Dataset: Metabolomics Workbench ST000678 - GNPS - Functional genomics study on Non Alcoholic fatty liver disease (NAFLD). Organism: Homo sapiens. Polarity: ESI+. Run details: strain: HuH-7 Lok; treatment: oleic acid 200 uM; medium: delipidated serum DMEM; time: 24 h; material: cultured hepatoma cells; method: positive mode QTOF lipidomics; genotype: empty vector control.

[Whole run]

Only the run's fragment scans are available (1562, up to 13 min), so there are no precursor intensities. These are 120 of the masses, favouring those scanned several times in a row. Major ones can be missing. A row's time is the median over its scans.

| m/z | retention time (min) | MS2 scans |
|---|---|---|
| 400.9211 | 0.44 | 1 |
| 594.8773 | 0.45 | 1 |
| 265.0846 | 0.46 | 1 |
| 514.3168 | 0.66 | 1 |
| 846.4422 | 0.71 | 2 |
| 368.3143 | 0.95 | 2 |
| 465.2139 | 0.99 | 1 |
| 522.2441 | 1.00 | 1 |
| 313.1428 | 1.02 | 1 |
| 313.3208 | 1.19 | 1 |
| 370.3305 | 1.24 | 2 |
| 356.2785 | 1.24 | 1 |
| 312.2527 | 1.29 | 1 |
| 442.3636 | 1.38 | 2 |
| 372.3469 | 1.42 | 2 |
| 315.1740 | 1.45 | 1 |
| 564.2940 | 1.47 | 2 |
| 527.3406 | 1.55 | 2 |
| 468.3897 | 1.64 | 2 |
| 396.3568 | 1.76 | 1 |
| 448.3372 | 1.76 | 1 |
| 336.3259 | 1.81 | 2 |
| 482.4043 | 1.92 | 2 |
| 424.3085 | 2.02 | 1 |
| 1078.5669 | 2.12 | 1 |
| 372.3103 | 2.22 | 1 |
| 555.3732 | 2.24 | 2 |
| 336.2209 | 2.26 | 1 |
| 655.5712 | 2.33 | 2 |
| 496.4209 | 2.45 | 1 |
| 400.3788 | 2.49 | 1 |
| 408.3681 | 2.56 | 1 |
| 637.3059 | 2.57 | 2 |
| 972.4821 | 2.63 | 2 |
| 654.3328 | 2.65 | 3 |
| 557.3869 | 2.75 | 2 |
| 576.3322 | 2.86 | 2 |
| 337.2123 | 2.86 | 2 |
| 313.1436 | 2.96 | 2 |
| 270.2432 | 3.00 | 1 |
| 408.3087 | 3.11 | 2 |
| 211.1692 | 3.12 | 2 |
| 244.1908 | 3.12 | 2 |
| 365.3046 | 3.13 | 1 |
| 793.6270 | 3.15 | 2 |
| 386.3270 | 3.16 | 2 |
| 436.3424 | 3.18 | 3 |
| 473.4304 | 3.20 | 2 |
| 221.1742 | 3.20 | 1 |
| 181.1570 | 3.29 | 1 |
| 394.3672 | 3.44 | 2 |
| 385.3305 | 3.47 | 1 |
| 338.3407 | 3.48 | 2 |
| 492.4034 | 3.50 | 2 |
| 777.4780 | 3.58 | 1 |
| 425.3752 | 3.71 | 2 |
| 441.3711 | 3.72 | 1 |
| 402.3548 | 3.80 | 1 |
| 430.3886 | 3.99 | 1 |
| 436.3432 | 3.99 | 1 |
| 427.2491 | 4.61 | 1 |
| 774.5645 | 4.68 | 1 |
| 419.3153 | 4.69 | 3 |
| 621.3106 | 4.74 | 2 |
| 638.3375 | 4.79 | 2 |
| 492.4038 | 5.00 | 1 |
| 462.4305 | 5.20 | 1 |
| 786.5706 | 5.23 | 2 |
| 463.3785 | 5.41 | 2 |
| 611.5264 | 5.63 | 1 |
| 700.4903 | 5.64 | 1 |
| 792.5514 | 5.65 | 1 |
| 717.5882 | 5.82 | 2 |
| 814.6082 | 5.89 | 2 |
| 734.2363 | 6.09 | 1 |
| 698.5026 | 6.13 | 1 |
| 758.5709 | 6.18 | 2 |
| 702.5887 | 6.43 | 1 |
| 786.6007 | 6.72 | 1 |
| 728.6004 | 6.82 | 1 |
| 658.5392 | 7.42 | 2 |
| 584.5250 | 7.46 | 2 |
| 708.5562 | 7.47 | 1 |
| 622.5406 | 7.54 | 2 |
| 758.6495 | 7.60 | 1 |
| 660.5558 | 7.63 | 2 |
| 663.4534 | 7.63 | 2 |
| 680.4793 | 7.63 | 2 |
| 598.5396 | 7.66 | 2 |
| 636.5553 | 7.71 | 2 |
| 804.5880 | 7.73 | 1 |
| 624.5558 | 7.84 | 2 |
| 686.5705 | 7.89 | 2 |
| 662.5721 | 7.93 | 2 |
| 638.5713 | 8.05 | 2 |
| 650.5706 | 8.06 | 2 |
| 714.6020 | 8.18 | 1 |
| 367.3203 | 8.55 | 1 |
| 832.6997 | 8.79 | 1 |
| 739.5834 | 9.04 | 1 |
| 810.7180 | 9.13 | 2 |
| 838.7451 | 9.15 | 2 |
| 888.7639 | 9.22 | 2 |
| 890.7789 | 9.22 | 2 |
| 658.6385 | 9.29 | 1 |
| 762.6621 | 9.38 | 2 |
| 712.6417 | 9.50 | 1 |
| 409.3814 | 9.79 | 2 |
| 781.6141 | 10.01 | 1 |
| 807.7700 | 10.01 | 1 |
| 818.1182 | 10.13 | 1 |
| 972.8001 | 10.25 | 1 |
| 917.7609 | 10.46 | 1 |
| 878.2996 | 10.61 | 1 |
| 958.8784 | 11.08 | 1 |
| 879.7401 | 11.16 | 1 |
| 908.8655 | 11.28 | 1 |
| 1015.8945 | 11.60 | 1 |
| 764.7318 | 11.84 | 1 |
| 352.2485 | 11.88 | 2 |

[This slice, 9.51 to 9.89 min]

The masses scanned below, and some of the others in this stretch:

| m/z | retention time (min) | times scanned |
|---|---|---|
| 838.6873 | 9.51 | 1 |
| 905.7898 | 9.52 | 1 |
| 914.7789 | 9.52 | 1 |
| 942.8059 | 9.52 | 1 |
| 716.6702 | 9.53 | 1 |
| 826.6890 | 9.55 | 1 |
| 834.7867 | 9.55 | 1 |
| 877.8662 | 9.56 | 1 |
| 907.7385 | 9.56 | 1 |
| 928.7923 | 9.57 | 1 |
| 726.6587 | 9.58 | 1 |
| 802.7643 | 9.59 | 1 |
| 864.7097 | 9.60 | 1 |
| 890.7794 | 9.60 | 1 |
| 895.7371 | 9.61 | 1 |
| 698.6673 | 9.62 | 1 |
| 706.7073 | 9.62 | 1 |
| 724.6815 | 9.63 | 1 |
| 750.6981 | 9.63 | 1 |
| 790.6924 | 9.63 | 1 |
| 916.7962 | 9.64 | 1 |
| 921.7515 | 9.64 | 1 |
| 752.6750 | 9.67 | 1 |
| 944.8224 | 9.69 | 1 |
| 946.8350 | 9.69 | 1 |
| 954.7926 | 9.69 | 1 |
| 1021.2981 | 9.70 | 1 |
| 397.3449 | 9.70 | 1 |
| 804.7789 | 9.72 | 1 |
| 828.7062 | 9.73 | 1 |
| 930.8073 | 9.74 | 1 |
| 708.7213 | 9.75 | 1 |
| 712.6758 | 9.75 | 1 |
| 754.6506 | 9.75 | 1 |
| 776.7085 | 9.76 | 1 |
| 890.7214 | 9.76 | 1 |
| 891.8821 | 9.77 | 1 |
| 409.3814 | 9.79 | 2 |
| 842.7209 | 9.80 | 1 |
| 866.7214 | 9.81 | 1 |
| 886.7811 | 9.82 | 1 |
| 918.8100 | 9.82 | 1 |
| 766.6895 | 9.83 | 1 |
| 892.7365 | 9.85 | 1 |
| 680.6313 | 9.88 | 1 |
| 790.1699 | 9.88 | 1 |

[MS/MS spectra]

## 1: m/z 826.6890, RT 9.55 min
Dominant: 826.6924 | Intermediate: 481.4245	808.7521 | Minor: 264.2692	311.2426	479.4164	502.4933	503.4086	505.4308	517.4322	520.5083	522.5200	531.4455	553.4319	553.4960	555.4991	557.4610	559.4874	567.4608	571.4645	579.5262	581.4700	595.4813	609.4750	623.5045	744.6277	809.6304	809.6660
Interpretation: Tentative composition C52H92NO6+.

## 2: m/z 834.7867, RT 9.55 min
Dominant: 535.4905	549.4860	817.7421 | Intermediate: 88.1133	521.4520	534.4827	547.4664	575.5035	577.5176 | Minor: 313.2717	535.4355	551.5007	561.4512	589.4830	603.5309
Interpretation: Tentative composition C53H104NO5+.

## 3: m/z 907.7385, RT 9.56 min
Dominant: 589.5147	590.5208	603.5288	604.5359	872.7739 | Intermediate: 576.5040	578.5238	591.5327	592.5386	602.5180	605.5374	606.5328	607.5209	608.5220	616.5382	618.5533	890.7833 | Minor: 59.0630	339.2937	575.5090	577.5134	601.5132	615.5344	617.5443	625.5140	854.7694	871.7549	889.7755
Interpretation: Tentative composition C56H100NaO7+. Another ion of the same compound would help confirm this.

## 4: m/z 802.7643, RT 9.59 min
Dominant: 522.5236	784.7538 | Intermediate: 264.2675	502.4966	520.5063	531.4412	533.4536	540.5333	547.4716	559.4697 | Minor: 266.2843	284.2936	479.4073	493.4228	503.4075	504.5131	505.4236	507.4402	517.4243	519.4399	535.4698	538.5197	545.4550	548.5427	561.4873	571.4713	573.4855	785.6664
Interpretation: Ion C52H100NO4+, likely [M+H]+ of C52H99NO4; structure open.
Assigned peaks:
- 264.2675 C18H34N+
- 284.2936 C18H38NO+
- 479.4073 C30H55O4+
- 493.4228 C31H57O4+
- 502.4966 C34H64NO+
- 504.5131 C34H66NO+
- 505.4236 C32H57O4+
- 507.4402 C32H59O4+
- 520.5063 C34H66NO2+
- 522.5236 C34H68NO2+
- 533.4536 C34H61O4+
- 538.5197 C34H68NO3+
- 540.5333 C34H70NO3+
- 547.4716 C35H63O4+
- 561.4873 C36H65O4+
- 784.7538 C52H98NO3+
Possible structures for C52H99NO4 [M+H]+ (probability):
- CCCCCCCCC=CCCCCCCCC(=O)OCC(NC(=O)CCCCCCCCCCCCCCC)C(O)C=CCCCCCCCCCCCCC, p=37%
- CCCCCCCCC=CCCCCCCCC(=O)NC(COC(=O)CCCCCCCCCCCCCCC)C(O)C=CCCCCCCCCCCCCC, p=6%
- other, p=57%

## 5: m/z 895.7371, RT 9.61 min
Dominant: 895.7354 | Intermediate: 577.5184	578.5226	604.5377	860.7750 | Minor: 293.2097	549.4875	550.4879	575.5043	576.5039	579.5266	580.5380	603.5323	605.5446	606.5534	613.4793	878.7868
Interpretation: Tentative composition C55H100NaO7+.
Assigned peaks:
- 605.5446 C37H74NaO4+
- 895.7354 C55H100NaO7+ precursor

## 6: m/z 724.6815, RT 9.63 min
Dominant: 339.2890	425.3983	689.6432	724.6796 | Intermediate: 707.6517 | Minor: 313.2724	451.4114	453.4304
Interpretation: diacylglycerol; DG 18:1_24:0; C45H86O5; [M+NH4]+.
Assigned peaks:
- 339.2890 C21H39O3+
- 425.3983 C27H53O3+
- 689.6432 C45H85O4+
- 707.6517 C45H87O5+
- 724.6796 C45H90NO5+ precursor

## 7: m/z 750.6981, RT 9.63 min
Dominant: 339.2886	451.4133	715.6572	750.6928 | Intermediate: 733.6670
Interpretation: diacylglycerol; DG 18:1_26:1; C47H88O5; [M+NH4]+.
Assigned peaks:
- 339.2886 C21H39O3+
- 451.4133 C29H55O3+
- 715.6572 C47H87O4+
- 733.6670 C47H89O5+
- 750.6928 C47H92NO5+ precursor

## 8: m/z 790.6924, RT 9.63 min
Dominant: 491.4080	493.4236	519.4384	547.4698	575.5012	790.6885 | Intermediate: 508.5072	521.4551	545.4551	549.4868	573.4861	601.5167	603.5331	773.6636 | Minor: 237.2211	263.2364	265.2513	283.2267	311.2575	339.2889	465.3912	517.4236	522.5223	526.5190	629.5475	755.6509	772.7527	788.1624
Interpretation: triacylglycerol; TG 46:3; C49H88O6; [M+NH4]+.
Assigned peaks:
- 311.2575 C19H35O3+
- 339.2889 C21H39O3+
- 465.3912 C29H53O4+
- 491.4080 C31H55O4+
- 493.4236 C31H57O4+
- 508.5072 C33H66NO2+
- 517.4236 C33H57O4+
- 519.4384 C33H59O4+
- 521.4551 C33H61O4+
- 526.5190 C33H68NO3+
- 545.4551 C35H61O4+
- 547.4698 C35H63O4+
- 549.4868 C35H65O4+
- 573.4861 C37H65O4+
- 575.5012 C37H67O4+
- 601.5167 C39H69O4+
- 603.5331 C39H71O4+
- 773.6636 C49H89O6+
- 790.6885 C49H92NO6+ precursor

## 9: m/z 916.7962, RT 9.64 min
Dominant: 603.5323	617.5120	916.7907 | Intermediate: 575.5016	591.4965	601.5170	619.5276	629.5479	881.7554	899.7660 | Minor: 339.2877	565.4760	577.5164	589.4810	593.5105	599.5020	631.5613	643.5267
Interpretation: [M+NH4]+ of C57H102O7. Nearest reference: TG 54:4;O; the fit is partial. Only the total of carbons and double bonds is known. Belongs to triacylglycerol.
Assigned peaks:
- 599.5020 C39H67O4+
- 601.5170 C39H69O4+
- 603.5323 C39H71O4+
- 617.5120 C39H69O5+
- 899.7660 C57H103O7+
- 916.7907 C57H106NO7+ precursor

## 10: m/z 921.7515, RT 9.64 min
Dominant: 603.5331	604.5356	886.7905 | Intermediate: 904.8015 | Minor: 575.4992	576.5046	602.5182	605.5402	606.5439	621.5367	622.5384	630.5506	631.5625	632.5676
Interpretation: Elutes with scan 9, and together they fit one molecule, C57H102O7, as [M+NH4]+ there and [M+Na]+ here. So this ion is probably C57H102NaO7+.

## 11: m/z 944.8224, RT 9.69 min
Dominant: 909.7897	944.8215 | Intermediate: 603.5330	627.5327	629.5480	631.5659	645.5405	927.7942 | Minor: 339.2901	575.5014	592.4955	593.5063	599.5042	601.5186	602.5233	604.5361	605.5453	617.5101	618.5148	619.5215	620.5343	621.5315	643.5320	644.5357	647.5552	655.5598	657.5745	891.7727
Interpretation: Tentative composition C59H110NO7+.
Assigned peaks:
- 339.2901 C21H39O3+
- 575.5014 C37H67O4+
- 601.5186 C39H69O4+
- 603.5330 C39H71O4+
- 617.5101 C39H69O5+
- 627.5327 C41H71O4+
- 629.5480 C41H73O4+
- 631.5659 C41H75O4+
- 909.7897 C59H105O6+
- 944.8215 C59H110NO7+ precursor

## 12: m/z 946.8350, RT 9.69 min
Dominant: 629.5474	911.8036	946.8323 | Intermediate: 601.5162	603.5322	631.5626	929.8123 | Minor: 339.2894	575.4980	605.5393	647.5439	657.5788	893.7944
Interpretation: Tentative composition C59H110NO7+. Class: Glycerolipids. What was isolated is the M+2 isotope of that ion.

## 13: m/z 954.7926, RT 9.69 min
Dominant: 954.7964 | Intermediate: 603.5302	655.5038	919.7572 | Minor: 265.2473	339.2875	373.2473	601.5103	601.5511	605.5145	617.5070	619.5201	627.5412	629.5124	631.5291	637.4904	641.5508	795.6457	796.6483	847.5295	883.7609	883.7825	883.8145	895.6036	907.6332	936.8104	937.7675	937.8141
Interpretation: Losses from the precursor: NH3 to 937.7675, H2O + NH3 to 919.7572.

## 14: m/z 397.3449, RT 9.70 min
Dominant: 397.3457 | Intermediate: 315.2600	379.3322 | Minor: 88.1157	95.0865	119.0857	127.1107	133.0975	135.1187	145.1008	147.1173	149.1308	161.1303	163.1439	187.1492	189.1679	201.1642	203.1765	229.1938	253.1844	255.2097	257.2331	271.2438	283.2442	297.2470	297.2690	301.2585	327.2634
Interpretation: The ion is C28H45O+. This scan alone may not settle the call.

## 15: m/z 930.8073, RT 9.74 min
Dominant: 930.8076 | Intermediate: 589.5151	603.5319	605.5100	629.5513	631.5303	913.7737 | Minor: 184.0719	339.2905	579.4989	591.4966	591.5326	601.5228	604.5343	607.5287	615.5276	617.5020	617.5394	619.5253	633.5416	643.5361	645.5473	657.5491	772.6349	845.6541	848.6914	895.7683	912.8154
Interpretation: Tentative composition C58H108NO7+.
Assigned peaks:
- 339.2905 C21H39O3+
- 579.4989 C36H67O5+
- 589.5151 C38H69O4+
- 591.4966 C37H67O5+
- 591.5326 C38H71O4+
- 603.5319 C39H71O4+
- 605.5100 C38H69O5+
- 607.5287 C38H71O5+
- 617.5394 C39H71NO4+•
- 629.5513 C41H73O4+
- 631.5303 C40H71O5+
- 633.5416 C40H73O5+
- 645.5473 C41H73O5+
- 657.5491 C42H73O5+
- 930.8076 C58H108NO7+ precursor

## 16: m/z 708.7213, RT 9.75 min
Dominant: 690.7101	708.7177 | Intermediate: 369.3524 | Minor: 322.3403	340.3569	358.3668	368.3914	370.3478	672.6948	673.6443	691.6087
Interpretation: A weak lead: Cer 46:0;O2, C46H93NO3, [M+H]+. This scan alone may not settle the call.
Assigned peaks:
- 340.3569 C22H46NO+
- 369.3524 C27H45+
- 690.7101 C46H92NO2+
- 708.7177 C46H94NO3+ precursor

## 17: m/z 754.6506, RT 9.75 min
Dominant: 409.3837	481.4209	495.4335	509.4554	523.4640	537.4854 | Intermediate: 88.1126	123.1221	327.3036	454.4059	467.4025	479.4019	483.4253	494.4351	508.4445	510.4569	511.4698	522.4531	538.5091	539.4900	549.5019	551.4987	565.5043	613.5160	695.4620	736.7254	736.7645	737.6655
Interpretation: By mass alone: 88.1126 C5H14N+.

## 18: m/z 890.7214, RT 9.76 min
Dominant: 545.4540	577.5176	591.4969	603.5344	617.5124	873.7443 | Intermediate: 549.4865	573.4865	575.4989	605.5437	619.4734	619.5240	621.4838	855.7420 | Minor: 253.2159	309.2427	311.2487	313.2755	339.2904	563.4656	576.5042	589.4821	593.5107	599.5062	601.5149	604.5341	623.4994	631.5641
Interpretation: [M+NH4]+ of TG 54:9, C57H92O6 (rule-based lipid annotation).
Assigned peaks:
- 253.2159 C16H29O2+
- 339.2904 C21H39O3+
- 545.4540 C35H61O4+
- 549.4865 C35H65O4+
- 573.4865 C37H65O4+
- 577.5176 C37H69O4+
- 589.4821 C37H65O5+
- 591.4969 C37H67O5+
- 603.5344 C39H71O4+
- 617.5124 C39H69O5+
- 619.4734 C41H63O4+
- 621.4838 C41H65O4+
- 623.4994 C41H67O4+

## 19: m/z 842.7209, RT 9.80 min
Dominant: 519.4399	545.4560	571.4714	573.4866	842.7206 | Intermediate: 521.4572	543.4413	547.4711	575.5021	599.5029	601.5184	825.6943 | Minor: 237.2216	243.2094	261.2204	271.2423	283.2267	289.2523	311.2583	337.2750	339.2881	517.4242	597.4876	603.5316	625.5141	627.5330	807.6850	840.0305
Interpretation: Level 3: TG 50:5 | C53H92O6 | [M+NH4]+.
Assigned peaks:
- 261.2204 C18H29O+
- 283.2267 C17H31O3+
- 289.2523 C20H33O+
- 311.2583 C19H35O3+
- 339.2881 C21H39O3+
- 519.4399 C33H59O4+
- 521.4572 C33H61O4+
- 543.4413 C35H59O4+
- 545.4560 C35H61O4+
- 547.4711 C35H63O4+
- 571.4714 C37H63O4+
- 573.4866 C37H65O4+
- 575.5021 C37H67O4+
- 597.4876 C39H65O4+
- 599.5029 C39H67O4+
- 601.5184 C39H69O4+
- 603.5316 C39H71O4+
- 627.5330 C41H71O4+
- 807.6850 C53H91O5+
- 825.6943 C53H93O6+
- 842.7206 C53H96NO6+ precursor

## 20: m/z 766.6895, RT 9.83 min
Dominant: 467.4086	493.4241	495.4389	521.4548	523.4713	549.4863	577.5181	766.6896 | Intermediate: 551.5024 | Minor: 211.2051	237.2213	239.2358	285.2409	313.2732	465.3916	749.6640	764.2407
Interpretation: Lipid: TG 44:1 (C47H88O6, [M+NH4]+). Sum composition; the individual chains are not resolved.
Assigned peaks:
- 467.4086 C29H55O4+
- 493.4241 C31H57O4+
- 495.4389 C31H59O4+
- 521.4548 C33H61O4+
- 523.4713 C33H63O4+
- 549.4863 C35H65O4+
- 551.5024 C35H67O4+
- 577.5181 C37H69O4+
- 749.6640 C47H89O6+
- 766.6896 C47H92NO6+ precursor

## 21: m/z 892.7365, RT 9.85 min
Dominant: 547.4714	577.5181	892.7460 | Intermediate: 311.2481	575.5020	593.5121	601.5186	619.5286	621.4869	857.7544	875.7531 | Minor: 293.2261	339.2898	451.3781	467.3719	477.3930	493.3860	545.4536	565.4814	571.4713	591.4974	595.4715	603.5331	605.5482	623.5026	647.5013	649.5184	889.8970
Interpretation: [M+NH4]+ of TG 54:8, C57H94O6 (rule-based lipid annotation).
Assigned peaks:
- 293.2261 C22H29+
- 339.2898 C21H39O3+
- 451.3781 C28H51O4+
- 467.3719 C28H51O5+
- 477.3930 C30H53O4+
- 493.3860 C30H53O5+
- 545.4536 C35H61O4+
- 547.4714 C35H63O4+
- 565.4814 C35H65O5+
- 575.5020 C37H67O4+
- 577.5181 C37H69O4+
- 591.4974 C37H67O5+
- 593.5121 C37H69O5+
- 595.4715 C39H63O4+
- 601.5186 C39H69O4+
- 603.5331 C39H71O4+
- 605.5482 C39H73O4+
- 619.5286 C39H71O5+
- 621.4869 C41H65O4+
- 623.5026 C41H67O4+
- 647.5013 C43H67O4+
- 649.5184 C43H69O4+
- 892.7460 C57H98NO6+ precursor

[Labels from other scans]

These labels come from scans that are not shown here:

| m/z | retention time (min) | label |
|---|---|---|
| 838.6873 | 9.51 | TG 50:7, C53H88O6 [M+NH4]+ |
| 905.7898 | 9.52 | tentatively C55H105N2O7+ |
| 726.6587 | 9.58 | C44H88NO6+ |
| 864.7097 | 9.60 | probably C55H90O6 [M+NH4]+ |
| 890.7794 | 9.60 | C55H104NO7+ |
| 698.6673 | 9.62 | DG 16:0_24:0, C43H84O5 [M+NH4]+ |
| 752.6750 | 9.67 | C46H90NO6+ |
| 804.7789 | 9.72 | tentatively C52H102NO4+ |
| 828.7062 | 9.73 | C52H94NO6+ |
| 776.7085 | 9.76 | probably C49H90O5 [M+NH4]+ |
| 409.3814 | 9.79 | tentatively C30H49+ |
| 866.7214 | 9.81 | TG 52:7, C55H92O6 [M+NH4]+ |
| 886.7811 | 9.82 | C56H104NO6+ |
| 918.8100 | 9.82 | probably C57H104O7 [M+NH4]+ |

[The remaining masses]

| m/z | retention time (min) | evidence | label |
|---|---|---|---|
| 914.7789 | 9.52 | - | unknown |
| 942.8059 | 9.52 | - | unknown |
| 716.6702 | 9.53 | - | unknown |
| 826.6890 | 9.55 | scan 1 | tentatively C52H92NO6+ |
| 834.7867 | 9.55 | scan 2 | tentatively C53H104NO5+ |
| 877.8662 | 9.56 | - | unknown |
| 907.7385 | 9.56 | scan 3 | tentatively C56H100NaO7+ |
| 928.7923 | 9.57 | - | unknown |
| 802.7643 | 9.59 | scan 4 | probably C52H99NO4 [M+H]+ |
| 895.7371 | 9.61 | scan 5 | tentatively C55H100NaO7+ |
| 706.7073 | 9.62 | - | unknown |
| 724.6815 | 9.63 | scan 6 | DG 18:1_24:0, C45H86O5 [M+NH4]+ |
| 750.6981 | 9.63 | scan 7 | DG 18:1_26:1, C47H88O5 [M+NH4]+ |
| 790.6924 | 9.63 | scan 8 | TG 46:3, C49H88O6 [M+NH4]+ |
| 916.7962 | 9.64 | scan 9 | tentatively TG 54:4;O or an isomer, C57H102O7 [M+NH4]+ |
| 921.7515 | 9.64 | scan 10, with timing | probably [M+Na]+ of the molecule that gives 916.7962 (tentatively TG 54:4;O or an isomer) |
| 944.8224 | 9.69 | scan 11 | tentatively C59H110NO7+ |
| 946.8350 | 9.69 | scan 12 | perhaps an isotope peak of C59H110NO7+ |
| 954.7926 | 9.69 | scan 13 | unknown |
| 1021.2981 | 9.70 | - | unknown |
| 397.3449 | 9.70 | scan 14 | probably C28H45O+ |
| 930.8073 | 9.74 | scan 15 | tentatively C58H108NO7+ |
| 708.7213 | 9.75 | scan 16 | tentatively Cer 46:0;O2, C46H93NO3 [M+H]+ |
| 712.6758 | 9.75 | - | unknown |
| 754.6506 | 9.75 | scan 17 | unknown |
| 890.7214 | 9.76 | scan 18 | TG 54:9, C57H92O6 [M+NH4]+ |
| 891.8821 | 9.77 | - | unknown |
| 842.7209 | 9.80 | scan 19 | TG 50:5, C53H92O6 [M+NH4]+ |
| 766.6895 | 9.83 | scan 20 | TG 44:1, C47H88O6 [M+NH4]+ |
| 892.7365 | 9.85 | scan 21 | TG 54:8, C57H94O6 [M+NH4]+ |
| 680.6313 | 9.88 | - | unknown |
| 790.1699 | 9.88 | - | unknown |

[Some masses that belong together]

- At 9.64 min, 2 masses probably come from one molecule, tentatively TG 54:4;O or an isomer (C57H102O7): 916.7962 [M+NH4]+ and 921.7515 [M+Na]+.